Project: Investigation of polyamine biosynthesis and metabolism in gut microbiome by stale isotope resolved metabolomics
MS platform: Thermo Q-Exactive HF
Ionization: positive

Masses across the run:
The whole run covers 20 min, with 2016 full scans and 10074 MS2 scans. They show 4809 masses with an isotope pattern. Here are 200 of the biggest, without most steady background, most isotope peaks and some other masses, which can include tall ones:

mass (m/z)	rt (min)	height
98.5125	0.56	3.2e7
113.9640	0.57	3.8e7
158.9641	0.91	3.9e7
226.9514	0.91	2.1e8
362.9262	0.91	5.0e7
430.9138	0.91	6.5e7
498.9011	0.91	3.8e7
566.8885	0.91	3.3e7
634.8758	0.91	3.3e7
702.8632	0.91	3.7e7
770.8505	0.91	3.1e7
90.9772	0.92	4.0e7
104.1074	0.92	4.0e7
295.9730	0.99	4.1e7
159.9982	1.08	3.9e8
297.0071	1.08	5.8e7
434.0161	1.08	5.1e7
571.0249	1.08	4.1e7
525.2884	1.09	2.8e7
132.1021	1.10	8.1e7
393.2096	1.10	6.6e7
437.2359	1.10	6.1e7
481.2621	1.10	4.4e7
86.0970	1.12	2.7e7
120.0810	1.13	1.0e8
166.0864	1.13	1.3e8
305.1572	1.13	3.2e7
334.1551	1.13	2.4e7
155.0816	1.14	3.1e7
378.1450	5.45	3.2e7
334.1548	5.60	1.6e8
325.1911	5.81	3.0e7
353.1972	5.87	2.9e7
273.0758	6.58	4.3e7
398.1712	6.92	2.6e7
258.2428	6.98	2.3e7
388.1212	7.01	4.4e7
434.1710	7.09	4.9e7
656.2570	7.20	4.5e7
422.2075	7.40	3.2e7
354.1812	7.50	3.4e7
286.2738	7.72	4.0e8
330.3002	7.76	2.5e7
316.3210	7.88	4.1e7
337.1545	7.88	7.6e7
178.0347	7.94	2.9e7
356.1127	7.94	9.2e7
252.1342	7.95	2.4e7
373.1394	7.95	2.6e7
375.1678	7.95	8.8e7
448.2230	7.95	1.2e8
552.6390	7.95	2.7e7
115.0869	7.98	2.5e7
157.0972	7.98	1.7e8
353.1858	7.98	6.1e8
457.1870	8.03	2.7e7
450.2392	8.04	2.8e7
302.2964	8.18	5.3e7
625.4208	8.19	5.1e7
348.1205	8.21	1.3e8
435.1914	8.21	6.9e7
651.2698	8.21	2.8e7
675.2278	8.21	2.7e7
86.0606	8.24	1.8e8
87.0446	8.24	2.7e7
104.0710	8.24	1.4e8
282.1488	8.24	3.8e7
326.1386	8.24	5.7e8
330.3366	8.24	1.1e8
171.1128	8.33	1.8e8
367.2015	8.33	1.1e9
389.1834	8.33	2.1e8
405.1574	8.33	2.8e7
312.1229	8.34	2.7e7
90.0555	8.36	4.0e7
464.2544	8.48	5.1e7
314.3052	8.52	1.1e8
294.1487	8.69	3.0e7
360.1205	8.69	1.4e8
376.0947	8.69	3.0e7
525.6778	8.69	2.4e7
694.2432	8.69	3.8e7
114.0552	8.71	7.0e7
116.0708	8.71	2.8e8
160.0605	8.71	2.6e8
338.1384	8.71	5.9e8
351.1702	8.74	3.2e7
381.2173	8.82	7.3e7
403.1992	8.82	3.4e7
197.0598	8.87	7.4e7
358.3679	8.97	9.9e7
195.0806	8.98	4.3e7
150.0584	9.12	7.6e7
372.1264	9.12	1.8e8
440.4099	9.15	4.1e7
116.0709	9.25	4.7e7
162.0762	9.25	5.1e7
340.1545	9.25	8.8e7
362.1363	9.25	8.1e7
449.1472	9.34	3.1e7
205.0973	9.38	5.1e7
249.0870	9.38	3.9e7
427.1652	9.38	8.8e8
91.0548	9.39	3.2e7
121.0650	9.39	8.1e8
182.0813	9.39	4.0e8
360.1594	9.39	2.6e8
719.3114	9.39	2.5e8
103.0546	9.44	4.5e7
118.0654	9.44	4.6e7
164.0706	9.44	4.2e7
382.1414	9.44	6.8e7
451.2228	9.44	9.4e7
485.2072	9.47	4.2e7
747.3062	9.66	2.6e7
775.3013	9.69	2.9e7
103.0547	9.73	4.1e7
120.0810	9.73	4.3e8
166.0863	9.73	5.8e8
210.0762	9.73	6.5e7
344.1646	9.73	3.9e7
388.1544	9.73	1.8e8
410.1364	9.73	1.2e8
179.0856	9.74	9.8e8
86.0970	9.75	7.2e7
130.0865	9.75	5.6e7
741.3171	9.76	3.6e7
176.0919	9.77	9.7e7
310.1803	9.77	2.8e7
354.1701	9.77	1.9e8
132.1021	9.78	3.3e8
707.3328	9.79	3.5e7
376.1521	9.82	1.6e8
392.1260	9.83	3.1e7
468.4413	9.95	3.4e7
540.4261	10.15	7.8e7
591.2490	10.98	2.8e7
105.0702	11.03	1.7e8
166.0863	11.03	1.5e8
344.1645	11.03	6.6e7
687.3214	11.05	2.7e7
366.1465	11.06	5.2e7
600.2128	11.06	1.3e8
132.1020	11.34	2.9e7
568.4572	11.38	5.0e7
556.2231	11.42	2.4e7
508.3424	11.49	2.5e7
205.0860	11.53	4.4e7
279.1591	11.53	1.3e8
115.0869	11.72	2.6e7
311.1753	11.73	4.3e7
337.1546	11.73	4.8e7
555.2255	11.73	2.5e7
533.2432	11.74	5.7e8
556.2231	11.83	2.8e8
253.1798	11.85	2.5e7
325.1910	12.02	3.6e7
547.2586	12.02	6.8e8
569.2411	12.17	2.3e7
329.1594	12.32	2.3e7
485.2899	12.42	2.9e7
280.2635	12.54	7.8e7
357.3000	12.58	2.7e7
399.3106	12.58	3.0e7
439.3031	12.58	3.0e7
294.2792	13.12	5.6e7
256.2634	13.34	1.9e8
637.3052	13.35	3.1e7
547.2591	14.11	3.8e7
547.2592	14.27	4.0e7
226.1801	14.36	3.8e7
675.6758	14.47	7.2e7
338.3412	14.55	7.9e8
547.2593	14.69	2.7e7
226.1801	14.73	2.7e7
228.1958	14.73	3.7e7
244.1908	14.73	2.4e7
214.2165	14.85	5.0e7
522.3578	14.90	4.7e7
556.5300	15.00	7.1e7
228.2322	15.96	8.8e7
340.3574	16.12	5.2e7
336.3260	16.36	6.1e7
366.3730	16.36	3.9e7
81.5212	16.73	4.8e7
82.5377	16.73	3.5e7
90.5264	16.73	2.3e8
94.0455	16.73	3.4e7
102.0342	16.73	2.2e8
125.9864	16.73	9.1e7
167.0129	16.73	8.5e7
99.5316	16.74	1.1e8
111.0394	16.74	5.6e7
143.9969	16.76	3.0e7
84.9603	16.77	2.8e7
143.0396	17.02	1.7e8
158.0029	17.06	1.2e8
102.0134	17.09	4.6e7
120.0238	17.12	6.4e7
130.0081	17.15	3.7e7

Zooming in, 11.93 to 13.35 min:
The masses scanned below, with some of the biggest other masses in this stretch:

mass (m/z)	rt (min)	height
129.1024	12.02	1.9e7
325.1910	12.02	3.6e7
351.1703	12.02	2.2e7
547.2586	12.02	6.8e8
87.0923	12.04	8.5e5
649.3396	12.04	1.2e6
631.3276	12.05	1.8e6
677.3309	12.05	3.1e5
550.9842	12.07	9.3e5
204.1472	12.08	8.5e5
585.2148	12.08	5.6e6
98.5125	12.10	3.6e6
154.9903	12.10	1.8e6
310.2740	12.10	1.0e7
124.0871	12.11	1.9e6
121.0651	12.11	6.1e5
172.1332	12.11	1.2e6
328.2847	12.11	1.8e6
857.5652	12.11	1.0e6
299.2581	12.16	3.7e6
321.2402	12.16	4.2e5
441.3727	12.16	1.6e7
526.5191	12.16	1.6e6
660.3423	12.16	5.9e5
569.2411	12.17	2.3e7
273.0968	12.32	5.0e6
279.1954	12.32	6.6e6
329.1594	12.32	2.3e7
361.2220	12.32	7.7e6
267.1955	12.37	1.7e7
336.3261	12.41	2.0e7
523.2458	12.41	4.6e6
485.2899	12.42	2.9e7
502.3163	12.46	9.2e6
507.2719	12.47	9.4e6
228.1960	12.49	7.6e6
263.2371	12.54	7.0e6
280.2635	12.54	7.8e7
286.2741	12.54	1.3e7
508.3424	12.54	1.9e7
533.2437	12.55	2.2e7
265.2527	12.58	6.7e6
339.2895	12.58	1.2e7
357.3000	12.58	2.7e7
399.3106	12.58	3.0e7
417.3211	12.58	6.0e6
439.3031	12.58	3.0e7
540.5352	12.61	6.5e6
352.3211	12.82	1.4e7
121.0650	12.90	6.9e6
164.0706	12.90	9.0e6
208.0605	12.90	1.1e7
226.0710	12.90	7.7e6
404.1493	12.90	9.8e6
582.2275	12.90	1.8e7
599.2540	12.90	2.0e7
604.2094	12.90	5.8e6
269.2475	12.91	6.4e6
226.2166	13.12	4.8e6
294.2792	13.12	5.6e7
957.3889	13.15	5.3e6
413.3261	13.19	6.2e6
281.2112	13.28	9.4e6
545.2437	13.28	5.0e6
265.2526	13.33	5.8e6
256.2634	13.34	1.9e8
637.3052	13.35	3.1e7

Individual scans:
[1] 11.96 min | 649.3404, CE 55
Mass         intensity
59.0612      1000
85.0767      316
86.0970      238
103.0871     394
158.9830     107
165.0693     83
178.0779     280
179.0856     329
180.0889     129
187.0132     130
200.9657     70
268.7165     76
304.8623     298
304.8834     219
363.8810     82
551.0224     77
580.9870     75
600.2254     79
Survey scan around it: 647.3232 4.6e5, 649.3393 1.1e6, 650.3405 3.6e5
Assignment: Fragments with one fitting formula: 103.0871 C4H11N2O+, 86.0970 C5H12N+, 85.0767 C4H9N2+. Often a marker: 86.0970 (leucine or isoleucine immonium); isomers are possible. No confident formula. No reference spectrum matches.

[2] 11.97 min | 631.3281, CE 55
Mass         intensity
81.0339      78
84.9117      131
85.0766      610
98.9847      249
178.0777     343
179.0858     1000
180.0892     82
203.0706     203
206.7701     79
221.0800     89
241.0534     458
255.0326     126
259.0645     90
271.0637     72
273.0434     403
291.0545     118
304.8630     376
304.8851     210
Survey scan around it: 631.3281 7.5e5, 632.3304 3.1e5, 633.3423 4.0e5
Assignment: Fragments with one fitting formula: 85.0766 C4H9N2+, 81.0339 C5H5O+. No confident formula. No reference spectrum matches.

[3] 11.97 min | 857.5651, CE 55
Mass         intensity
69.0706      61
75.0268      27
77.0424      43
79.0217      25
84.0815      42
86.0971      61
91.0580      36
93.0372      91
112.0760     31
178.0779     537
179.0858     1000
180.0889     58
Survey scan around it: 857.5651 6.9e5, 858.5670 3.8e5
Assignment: Fragments with one fitting formula: 86.0971 C5H12N+, 69.0706 C5H9+. No confident formula. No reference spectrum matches.

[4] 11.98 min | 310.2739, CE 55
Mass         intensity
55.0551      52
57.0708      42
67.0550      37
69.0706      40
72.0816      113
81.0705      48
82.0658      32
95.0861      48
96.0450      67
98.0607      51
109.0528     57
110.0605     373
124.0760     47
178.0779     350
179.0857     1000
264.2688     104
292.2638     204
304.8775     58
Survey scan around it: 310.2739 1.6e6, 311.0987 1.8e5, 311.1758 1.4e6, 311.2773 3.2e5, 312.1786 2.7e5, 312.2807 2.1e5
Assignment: The ion is C19H36NO2+. Much of the strong signal is not assigned to this ion.

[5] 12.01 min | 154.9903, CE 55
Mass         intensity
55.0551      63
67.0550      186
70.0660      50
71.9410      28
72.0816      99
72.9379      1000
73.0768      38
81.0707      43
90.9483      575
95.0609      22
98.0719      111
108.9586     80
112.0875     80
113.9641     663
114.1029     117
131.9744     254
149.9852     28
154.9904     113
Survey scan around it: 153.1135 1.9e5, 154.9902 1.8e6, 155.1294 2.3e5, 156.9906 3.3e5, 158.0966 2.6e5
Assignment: No confident formula. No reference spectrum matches.

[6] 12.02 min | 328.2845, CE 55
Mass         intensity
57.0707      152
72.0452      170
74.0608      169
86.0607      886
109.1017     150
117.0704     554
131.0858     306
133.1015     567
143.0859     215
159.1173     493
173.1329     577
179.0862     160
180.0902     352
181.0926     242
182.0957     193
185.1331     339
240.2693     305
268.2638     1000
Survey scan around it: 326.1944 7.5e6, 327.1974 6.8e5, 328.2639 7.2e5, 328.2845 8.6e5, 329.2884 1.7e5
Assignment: Ion formula probably C19H38NO3+.
Annotated peaks: m/z 57.0707 C4H9+ | m/z 72.0452 C3H6NO+ | m/z 74.0608 C3H8NO+ | m/z 86.0607 C4H8NO+ | m/z 109.1017 C8H13+ | m/z 117.0704 C9H9+ | m/z 131.0858 C10H11+ | m/z 133.1015 C10H13+ | m/z 143.0859 C11H11+ | m/z 159.1173 C12H15+ | m/z 173.1329 C13H17+ | m/z 240.2693 C16H34N+ | m/z 268.2638 C17H34NO+

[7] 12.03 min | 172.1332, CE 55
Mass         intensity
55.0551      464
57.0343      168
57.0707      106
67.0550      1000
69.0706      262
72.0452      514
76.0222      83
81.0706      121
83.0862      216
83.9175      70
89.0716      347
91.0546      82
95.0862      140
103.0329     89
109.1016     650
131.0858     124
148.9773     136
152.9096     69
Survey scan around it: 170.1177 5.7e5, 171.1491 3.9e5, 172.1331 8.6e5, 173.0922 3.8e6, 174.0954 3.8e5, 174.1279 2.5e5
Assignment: The ion is C9H18NO2+. This scan alone may not settle the call.
Annotated peaks: m/z 55.0551 C4H7+ | m/z 57.0343 C3H5O+ | m/z 57.0707 C4H9+ | m/z 67.0550 C5H7+ | m/z 69.0706 C5H9+ | m/z 81.0706 C6H9+ | m/z 83.0862 C6H11+ | m/z 91.0546 C7H7+ | m/z 95.0862 C7H11+ | m/z 109.1016 C8H13+

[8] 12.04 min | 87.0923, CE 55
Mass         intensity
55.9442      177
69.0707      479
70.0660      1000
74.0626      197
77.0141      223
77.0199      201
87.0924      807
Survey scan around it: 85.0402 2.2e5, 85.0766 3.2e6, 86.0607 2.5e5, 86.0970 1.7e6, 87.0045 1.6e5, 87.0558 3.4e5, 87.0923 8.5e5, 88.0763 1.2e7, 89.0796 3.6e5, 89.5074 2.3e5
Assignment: Precursor loses NH3 to 70.0660. Fragments with one fitting formula: 70.0660 C4H8N+. Often a marker: 70.0660 (proline immonium); isomers are possible. No confident formula. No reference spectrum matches.

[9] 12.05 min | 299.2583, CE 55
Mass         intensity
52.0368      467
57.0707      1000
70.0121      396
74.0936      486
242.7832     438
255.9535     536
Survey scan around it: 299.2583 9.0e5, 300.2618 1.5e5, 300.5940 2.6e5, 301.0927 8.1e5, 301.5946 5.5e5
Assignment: Ion formula probably C18H35O3+. Much of the strong signal is not assigned to this ion.

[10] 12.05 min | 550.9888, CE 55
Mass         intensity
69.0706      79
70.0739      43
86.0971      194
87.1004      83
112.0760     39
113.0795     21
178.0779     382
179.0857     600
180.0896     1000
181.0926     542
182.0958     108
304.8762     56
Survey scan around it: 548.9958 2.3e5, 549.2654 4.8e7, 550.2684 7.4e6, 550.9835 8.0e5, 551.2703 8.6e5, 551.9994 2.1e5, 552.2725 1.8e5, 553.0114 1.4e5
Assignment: Fragments with one fitting formula: 86.0971 C5H12N+, 69.0706 C5H9+. Often a marker: 86.0971 (leucine or isoleucine immonium); isomers are possible. No confident formula. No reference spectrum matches. The spectrum may be mixed.

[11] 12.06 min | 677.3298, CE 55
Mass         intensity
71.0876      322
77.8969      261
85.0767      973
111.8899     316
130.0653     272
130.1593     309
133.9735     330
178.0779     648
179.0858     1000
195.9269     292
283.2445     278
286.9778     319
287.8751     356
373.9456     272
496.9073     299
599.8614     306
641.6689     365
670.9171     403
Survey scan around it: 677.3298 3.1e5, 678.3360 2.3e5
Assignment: Fragments with one fitting formula: 130.1593 C8H20N+, 130.0653 C9H8N+, 85.0767 C4H9N2+. Often a marker: 130.0653 (indole methylene); isomers are possible. No confident formula. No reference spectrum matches.

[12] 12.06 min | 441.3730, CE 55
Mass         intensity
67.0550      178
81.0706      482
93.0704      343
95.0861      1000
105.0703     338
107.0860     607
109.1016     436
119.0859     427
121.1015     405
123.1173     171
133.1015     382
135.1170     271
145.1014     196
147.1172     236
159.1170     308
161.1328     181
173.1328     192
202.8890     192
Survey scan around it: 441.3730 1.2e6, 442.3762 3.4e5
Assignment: The ion is C30H49O2+. Likely class: Prenol lipids.
Candidates for C30H48O2 [M+H]+, with the chance of each: allobetulone, CC1(C)CCC23CCC4(C)C(CCC5C6(C)CCC(=O)C(C)(C)C6CCC54C)C2C1OC3, p=0.08 | Betulinaldehyde, C=C(C)C1CCC2(C=O)CCC3(C)C(CCC4C5(C)CCC(O)C(C)(C)C5CCC43C)C12, p=0.04 | CC1(C)CCC23CCC4(C)C(CCC5C6(C)C(=O)CCC(C)(C)C6CCC54C)C2C1OC3, p=0.04 | C=C(C=O)C1CCC2(C)CCC3(C)C(CCC4C5(C)CCC(O)C(C)(C)C5CCC43C)C12, p=0.03 | something else, p=0.81
Annotated peaks: m/z 67.0550 C5H7+ | m/z 81.0706 C6H9+ | m/z 93.0704 C7H9+ | m/z 95.0861 C7H11+ | m/z 105.0703 C8H9+ | m/z 107.0860 C8H11+ | m/z 109.1016 C8H13+ | m/z 119.0859 C9H11+ | m/z 121.1015 C9H13+ | m/z 123.1173 C9H15+ | m/z 133.1015 C10H13+ | m/z 135.1170 C10H15+ | m/z 145.1014 C11H13+ | m/z 147.1172 C11H15+ | m/z 159.1170 C12H15+ | m/z 161.1328 C12H17+ | m/z 173.1328 C13H17+

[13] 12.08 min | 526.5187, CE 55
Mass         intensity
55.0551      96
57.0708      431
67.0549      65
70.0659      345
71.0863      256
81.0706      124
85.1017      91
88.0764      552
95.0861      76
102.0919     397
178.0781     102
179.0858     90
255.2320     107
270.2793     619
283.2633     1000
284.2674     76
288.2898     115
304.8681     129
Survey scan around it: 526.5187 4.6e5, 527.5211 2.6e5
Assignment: The ion is C33H68NO3+.
Annotated peaks: m/z 55.0551 C4H7+ | m/z 57.0708 C4H9+ | m/z 67.0549 C5H7+ | m/z 71.0863 C5H11+ | m/z 81.0706 C6H9+ | m/z 85.1017 C6H13+ | m/z 95.0861 C7H11+

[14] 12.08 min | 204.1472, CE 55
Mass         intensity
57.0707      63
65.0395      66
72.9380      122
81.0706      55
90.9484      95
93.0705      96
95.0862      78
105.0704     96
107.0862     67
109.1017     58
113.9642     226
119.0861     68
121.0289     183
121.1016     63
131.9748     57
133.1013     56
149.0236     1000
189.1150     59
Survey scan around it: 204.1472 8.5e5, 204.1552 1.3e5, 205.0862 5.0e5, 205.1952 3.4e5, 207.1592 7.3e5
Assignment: Fragments with one fitting formula: 121.1016 C9H13+, 109.1017 C8H13+, 107.0862 C8H11+, 95.0862 C7H11+, 93.0705 C7H9+, 81.0706 C6H9+. No confident formula. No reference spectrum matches.

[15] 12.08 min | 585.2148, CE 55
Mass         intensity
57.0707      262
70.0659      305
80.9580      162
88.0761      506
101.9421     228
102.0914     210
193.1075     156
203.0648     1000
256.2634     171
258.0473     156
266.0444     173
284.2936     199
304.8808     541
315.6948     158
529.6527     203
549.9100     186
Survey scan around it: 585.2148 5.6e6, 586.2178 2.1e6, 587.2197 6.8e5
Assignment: Ion formula probably C35H34KN2O4+. Another ion of the same compound would help confirm this. Much of the strong signal is not assigned to this ion.

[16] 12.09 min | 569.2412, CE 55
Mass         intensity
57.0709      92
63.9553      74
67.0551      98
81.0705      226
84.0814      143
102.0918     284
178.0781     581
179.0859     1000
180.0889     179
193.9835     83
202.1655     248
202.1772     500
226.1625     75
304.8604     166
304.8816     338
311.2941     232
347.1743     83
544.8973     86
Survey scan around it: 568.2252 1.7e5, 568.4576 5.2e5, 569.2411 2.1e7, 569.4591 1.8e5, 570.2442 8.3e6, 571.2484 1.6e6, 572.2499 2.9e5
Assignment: Comes out with scan 15, and the two masses fit one molecule, C35H34N2O4, as [M+K]+ there and [M+Na]+ here. That would make the ion C35H34N2NaO4+.
Annotated peaks: m/z 57.0709 C4H9+ | m/z 67.0551 C5H7+ | m/z 81.0705 C6H9+ | m/z 84.0814 C5H10N+ | m/z 102.0918 C5H12NO+ | m/z 178.0781 C14H10+• | m/z 179.0859 C14H11+ | m/z 347.1743 C20H24N2NaO2+

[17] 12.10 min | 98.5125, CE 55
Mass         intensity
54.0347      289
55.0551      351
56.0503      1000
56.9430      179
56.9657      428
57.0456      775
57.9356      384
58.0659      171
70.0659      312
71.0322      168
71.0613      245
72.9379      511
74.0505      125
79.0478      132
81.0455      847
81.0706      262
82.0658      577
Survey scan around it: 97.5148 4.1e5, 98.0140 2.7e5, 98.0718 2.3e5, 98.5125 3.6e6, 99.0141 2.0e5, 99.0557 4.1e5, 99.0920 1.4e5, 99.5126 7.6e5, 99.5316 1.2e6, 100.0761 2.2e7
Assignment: No confident formula. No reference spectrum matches.

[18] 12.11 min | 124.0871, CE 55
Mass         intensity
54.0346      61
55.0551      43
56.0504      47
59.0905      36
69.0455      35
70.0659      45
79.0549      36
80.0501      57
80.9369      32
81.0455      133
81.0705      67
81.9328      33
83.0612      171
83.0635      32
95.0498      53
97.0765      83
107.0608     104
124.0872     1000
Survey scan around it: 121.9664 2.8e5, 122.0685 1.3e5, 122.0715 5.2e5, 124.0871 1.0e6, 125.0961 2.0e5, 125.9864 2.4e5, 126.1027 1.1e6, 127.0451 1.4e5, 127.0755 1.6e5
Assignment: The ion is C6H10N3+.
Annotated peaks: m/z 54.0346 C3H4N+ | m/z 55.0551 C4H7+ | m/z 56.0504 C3H6N+ | m/z 69.0455 C3H5N2+ | m/z 70.0659 C4H8N+ | m/z 80.0501 C5H6N+ | m/z 81.0455 C4H5N2+ | m/z 83.0612 C4H7N2+ | m/z 97.0765 C5H9N2+ | m/z 107.0608 C6H7N2+ | m/z 124.0872 C6H10N3+ (precursor)

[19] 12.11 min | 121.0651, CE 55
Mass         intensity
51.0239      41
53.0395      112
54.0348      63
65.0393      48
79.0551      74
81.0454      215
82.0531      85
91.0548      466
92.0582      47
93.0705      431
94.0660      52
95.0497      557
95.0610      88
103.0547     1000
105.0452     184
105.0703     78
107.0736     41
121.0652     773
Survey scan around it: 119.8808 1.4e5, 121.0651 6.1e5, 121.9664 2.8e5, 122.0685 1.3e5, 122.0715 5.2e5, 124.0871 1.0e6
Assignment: The ion is C8H9O+. May be an in-source fragment.
Annotated peaks: m/z 51.0239 C4H3+ | m/z 53.0395 C4H5+ | m/z 65.0393 C5H5+ | m/z 79.0551 C6H7+ | m/z 91.0548 C7H7+ | m/z 93.0705 C7H9+ | m/z 95.0497 C6H7O+ | m/z 103.0547 C8H7+ | m/z 121.0652 C8H9O+ (precursor)

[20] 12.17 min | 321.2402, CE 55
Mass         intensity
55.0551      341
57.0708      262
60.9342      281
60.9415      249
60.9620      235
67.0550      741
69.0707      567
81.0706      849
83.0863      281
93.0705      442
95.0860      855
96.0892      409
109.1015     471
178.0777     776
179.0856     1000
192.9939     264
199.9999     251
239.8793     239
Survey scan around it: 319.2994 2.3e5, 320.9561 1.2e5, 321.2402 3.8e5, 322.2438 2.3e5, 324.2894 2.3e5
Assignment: Fragments with one fitting formula: 109.1015 C8H13+, 95.0860 C7H11+, 93.0705 C7H9+, 83.0863 C6H11+, 81.0706 C6H9+, 69.0707 C5H9+, 67.0550 C5H7+. No confident formula. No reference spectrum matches.

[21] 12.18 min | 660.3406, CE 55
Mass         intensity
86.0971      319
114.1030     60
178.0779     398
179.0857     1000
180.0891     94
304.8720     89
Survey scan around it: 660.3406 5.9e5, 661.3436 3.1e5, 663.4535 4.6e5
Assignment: Fragments with one fitting formula: 114.1030 C5H12N3+, 86.0971 C5H12N+. Often a marker: 86.0971 (leucine or isoleucine immonium); isomers are possible. No confident formula. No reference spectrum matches.

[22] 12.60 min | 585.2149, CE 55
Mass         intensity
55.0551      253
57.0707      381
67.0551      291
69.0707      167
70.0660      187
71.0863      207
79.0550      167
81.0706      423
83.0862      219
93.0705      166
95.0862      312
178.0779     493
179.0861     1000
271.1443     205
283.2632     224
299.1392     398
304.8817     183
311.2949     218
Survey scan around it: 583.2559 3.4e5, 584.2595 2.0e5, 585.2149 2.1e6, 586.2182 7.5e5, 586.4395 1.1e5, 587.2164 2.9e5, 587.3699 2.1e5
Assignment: This mass peaks at the same time as that of scan 16, and the two masses fit one molecule, C35H34N2O4, as [M+Na]+ there and [M+K]+ here. So this ion is probably C35H34KN2O4+.
Annotated peaks: m/z 55.0551 C4H7+ | m/z 57.0707 C4H9+ | m/z 67.0551 C5H7+ | m/z 69.0707 C5H9+ | m/z 70.0660 C4H8N+ | m/z 71.0863 C5H11+ | m/z 79.0550 C6H7+ | m/z 81.0706 C6H9+ | m/z 83.0862 C6H11+ | m/z 93.0705 C7H9+ | m/z 95.0862 C7H11+ | m/z 178.0779 C14H10+• | m/z 179.0861 C14H11+

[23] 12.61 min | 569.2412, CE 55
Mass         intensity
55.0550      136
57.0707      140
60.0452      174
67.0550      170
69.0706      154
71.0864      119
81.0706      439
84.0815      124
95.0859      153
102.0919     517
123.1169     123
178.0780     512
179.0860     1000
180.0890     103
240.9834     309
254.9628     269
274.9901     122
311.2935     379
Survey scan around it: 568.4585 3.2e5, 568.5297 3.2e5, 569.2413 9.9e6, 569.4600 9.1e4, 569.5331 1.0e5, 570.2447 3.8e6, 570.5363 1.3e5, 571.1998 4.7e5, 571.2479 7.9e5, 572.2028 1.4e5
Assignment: This mass peaks at the same time as that of scan 15, and together they fit one molecule, C35H34N2O4, as [M+K]+ there and [M+Na]+ here. So this ion is probably C35H34N2NaO4+.
Annotated peaks: m/z 55.0550 C4H7+ | m/z 57.0707 C4H9+ | m/z 60.0452 C2H6NO+ | m/z 67.0550 C5H7+ | m/z 69.0706 C5H9+ | m/z 71.0864 C5H11+ | m/z 81.0706 C6H9+ | m/z 84.0815 C5H10N+ | m/z 95.0859 C7H11+ | m/z 102.0919 C5H12NO+ | m/z 123.1169 C9H15+ | m/z 178.0780 C14H10+• | m/z 179.0860 C14H11+

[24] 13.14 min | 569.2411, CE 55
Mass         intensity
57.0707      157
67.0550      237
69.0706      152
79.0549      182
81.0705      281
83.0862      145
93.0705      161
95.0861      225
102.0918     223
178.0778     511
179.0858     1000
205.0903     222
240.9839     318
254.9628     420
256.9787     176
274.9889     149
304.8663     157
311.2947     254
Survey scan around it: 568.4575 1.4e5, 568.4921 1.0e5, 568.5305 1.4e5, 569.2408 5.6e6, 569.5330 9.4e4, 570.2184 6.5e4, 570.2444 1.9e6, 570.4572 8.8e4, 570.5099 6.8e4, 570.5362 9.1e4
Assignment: This mass peaks at the same time as that of scan 15, and together they fit one molecule, C35H34N2O4, as [M+K]+ there and [M+Na]+ here. The ion is then C35H34N2NaO4+.
Annotated peaks: m/z 57.0707 C4H9+ | m/z 67.0550 C5H7+ | m/z 69.0706 C5H9+ | m/z 79.0549 C6H7+ | m/z 81.0705 C6H9+ | m/z 83.0862 C6H11+ | m/z 93.0705 C7H9+ | m/z 95.0861 C7H11+ | m/z 102.0918 C5H12NO+ | m/z 178.0778 C14H10+• | m/z 179.0858 C14H11+ | m/z 205.0903 C15H11N+•

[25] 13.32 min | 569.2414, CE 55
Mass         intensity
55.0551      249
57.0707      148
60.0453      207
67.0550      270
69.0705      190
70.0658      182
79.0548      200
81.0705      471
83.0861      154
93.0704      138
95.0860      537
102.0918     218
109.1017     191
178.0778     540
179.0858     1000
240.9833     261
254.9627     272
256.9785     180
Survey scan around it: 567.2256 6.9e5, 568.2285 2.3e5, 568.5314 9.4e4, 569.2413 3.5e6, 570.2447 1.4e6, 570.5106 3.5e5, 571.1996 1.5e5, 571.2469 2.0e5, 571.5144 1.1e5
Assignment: This mass peaks at the same time as that of scan 15, and the two masses fit one molecule, C35H34N2O4, as [M+K]+ there and [M+Na]+ here. The ion is then C35H34N2NaO4+.
Annotated peaks: m/z 55.0551 C4H7+ | m/z 57.0707 C4H9+ | m/z 60.0453 C2H6NO+ | m/z 67.0550 C5H7+ | m/z 69.0705 C5H9+ | m/z 70.0658 C4H8N+ | m/z 79.0548 C6H7+ | m/z 81.0705 C6H9+ | m/z 83.0861 C6H11+ | m/z 93.0704 C7H9+ | m/z 95.0860 C7H11+ | m/z 102.0918 C5H12NO+ | m/z 109.1017 C8H13+ | m/z 178.0778 C14H10+• | m/z 179.0858 C14H11+

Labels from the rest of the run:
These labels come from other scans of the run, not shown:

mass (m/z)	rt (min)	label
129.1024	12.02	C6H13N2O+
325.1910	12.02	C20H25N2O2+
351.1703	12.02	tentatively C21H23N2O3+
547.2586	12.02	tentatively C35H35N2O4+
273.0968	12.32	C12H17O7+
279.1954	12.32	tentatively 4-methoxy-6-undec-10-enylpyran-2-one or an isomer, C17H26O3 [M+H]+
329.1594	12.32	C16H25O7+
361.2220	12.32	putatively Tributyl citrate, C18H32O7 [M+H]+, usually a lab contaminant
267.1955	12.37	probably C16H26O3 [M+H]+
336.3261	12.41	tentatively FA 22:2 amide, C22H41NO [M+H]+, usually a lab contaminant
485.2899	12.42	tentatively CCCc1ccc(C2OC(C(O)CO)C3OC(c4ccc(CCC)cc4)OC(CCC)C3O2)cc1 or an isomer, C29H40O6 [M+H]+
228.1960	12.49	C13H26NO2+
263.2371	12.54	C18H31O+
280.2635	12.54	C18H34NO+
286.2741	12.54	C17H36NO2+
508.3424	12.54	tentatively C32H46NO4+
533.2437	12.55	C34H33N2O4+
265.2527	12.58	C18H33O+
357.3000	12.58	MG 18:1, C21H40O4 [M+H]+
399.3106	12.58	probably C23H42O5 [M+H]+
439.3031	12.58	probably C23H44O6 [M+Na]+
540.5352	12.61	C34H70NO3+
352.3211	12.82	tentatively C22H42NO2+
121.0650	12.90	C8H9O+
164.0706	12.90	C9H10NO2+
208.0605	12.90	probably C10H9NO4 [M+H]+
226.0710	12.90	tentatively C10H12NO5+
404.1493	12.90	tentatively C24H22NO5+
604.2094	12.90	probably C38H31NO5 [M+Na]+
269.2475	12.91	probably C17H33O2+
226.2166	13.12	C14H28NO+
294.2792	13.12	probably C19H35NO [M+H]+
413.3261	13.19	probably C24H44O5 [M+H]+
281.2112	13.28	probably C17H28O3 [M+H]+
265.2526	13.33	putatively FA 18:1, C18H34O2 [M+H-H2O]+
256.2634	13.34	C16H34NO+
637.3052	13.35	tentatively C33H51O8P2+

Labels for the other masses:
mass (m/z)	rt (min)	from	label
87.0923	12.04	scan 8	unassigned
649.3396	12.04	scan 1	unassigned
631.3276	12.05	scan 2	unassigned
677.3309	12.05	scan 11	unassigned
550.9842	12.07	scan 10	unassigned
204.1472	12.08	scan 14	unassigned
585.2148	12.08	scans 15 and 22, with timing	probably [M+K]+ of the molecule that gives 569.2411 (C35H34N2O4)
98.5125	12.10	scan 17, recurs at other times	unassigned (perhaps background, or a peak's tail)
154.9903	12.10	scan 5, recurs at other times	unassigned (perhaps background, or a peak's tail)
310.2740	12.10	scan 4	probably C19H36NO2+ (the spectrum may be mixed)
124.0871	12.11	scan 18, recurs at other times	C6H10N3+ (perhaps background, or a peak's tail)
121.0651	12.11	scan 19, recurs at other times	C8H9O+ (perhaps background, or a peak's tail)
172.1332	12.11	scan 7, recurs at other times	probably C9H18NO2+ (perhaps background, or a peak's tail)
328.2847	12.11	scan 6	tentatively C19H38NO3+
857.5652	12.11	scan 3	unassigned
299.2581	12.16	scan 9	tentatively C18H35O3+ (the spectrum may be mixed)
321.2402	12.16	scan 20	unassigned
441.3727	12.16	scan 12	C30H49O2+
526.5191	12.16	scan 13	C33H68NO3+
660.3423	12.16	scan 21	unassigned
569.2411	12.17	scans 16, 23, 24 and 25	probably C35H34N2O4 [M+Na]+
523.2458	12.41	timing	probably [M+K]+ of the molecule that gives 485.2899 (C29H40O6)
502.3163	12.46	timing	probably [M+NH4]+ of the molecule that gives 485.2899 (C29H40O6)
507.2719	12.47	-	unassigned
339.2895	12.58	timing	probably [M+H-H2O]+ of the molecule that gives 357.3000 (MG 18:1)
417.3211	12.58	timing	probably [M+H]+ of the molecule that gives 439.3031 (C23H44O6)
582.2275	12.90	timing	probably [M+H]+ of the molecule that gives 604.2094 (C38H31NO5)
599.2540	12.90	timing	probably [M+NH4]+ of the molecule that gives 604.2094 (C38H31NO5)
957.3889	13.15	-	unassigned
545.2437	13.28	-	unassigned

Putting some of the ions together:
- At 12.17 min, 2 masses probably come from one molecule, C35H34N2O4: 569.2411 [M+Na]+ and 585.2148 [M+K]+.
- At 12.42 min, 3 masses probably come from one molecule, tentatively CCCc1ccc(C2OC(C(O)CO)C3OC(c4ccc(CCC)cc4)OC(CCC)C3O2)cc1 or an isomer (C29H40O6): 485.2899 [M+H]+, 502.3163 [M+NH4]+ and 523.2458 [M+K]+.
- At 12.58 min, 2 masses probably come from one molecule, MG 18:1 (C21H40O4): 357.3000 [M+H]+ and 339.2895 [M+H-H2O]+.
- At 12.58 min, 2 masses probably come from one molecule, C23H44O6: 439.3031 [M+Na]+ and 417.3211 [M+H]+.
- At 12.90 min, 3 masses probably come from one molecule, C38H31NO5: 604.2094 [M+Na]+, 582.2275 [M+H]+ and 599.2540 [M+NH4]+.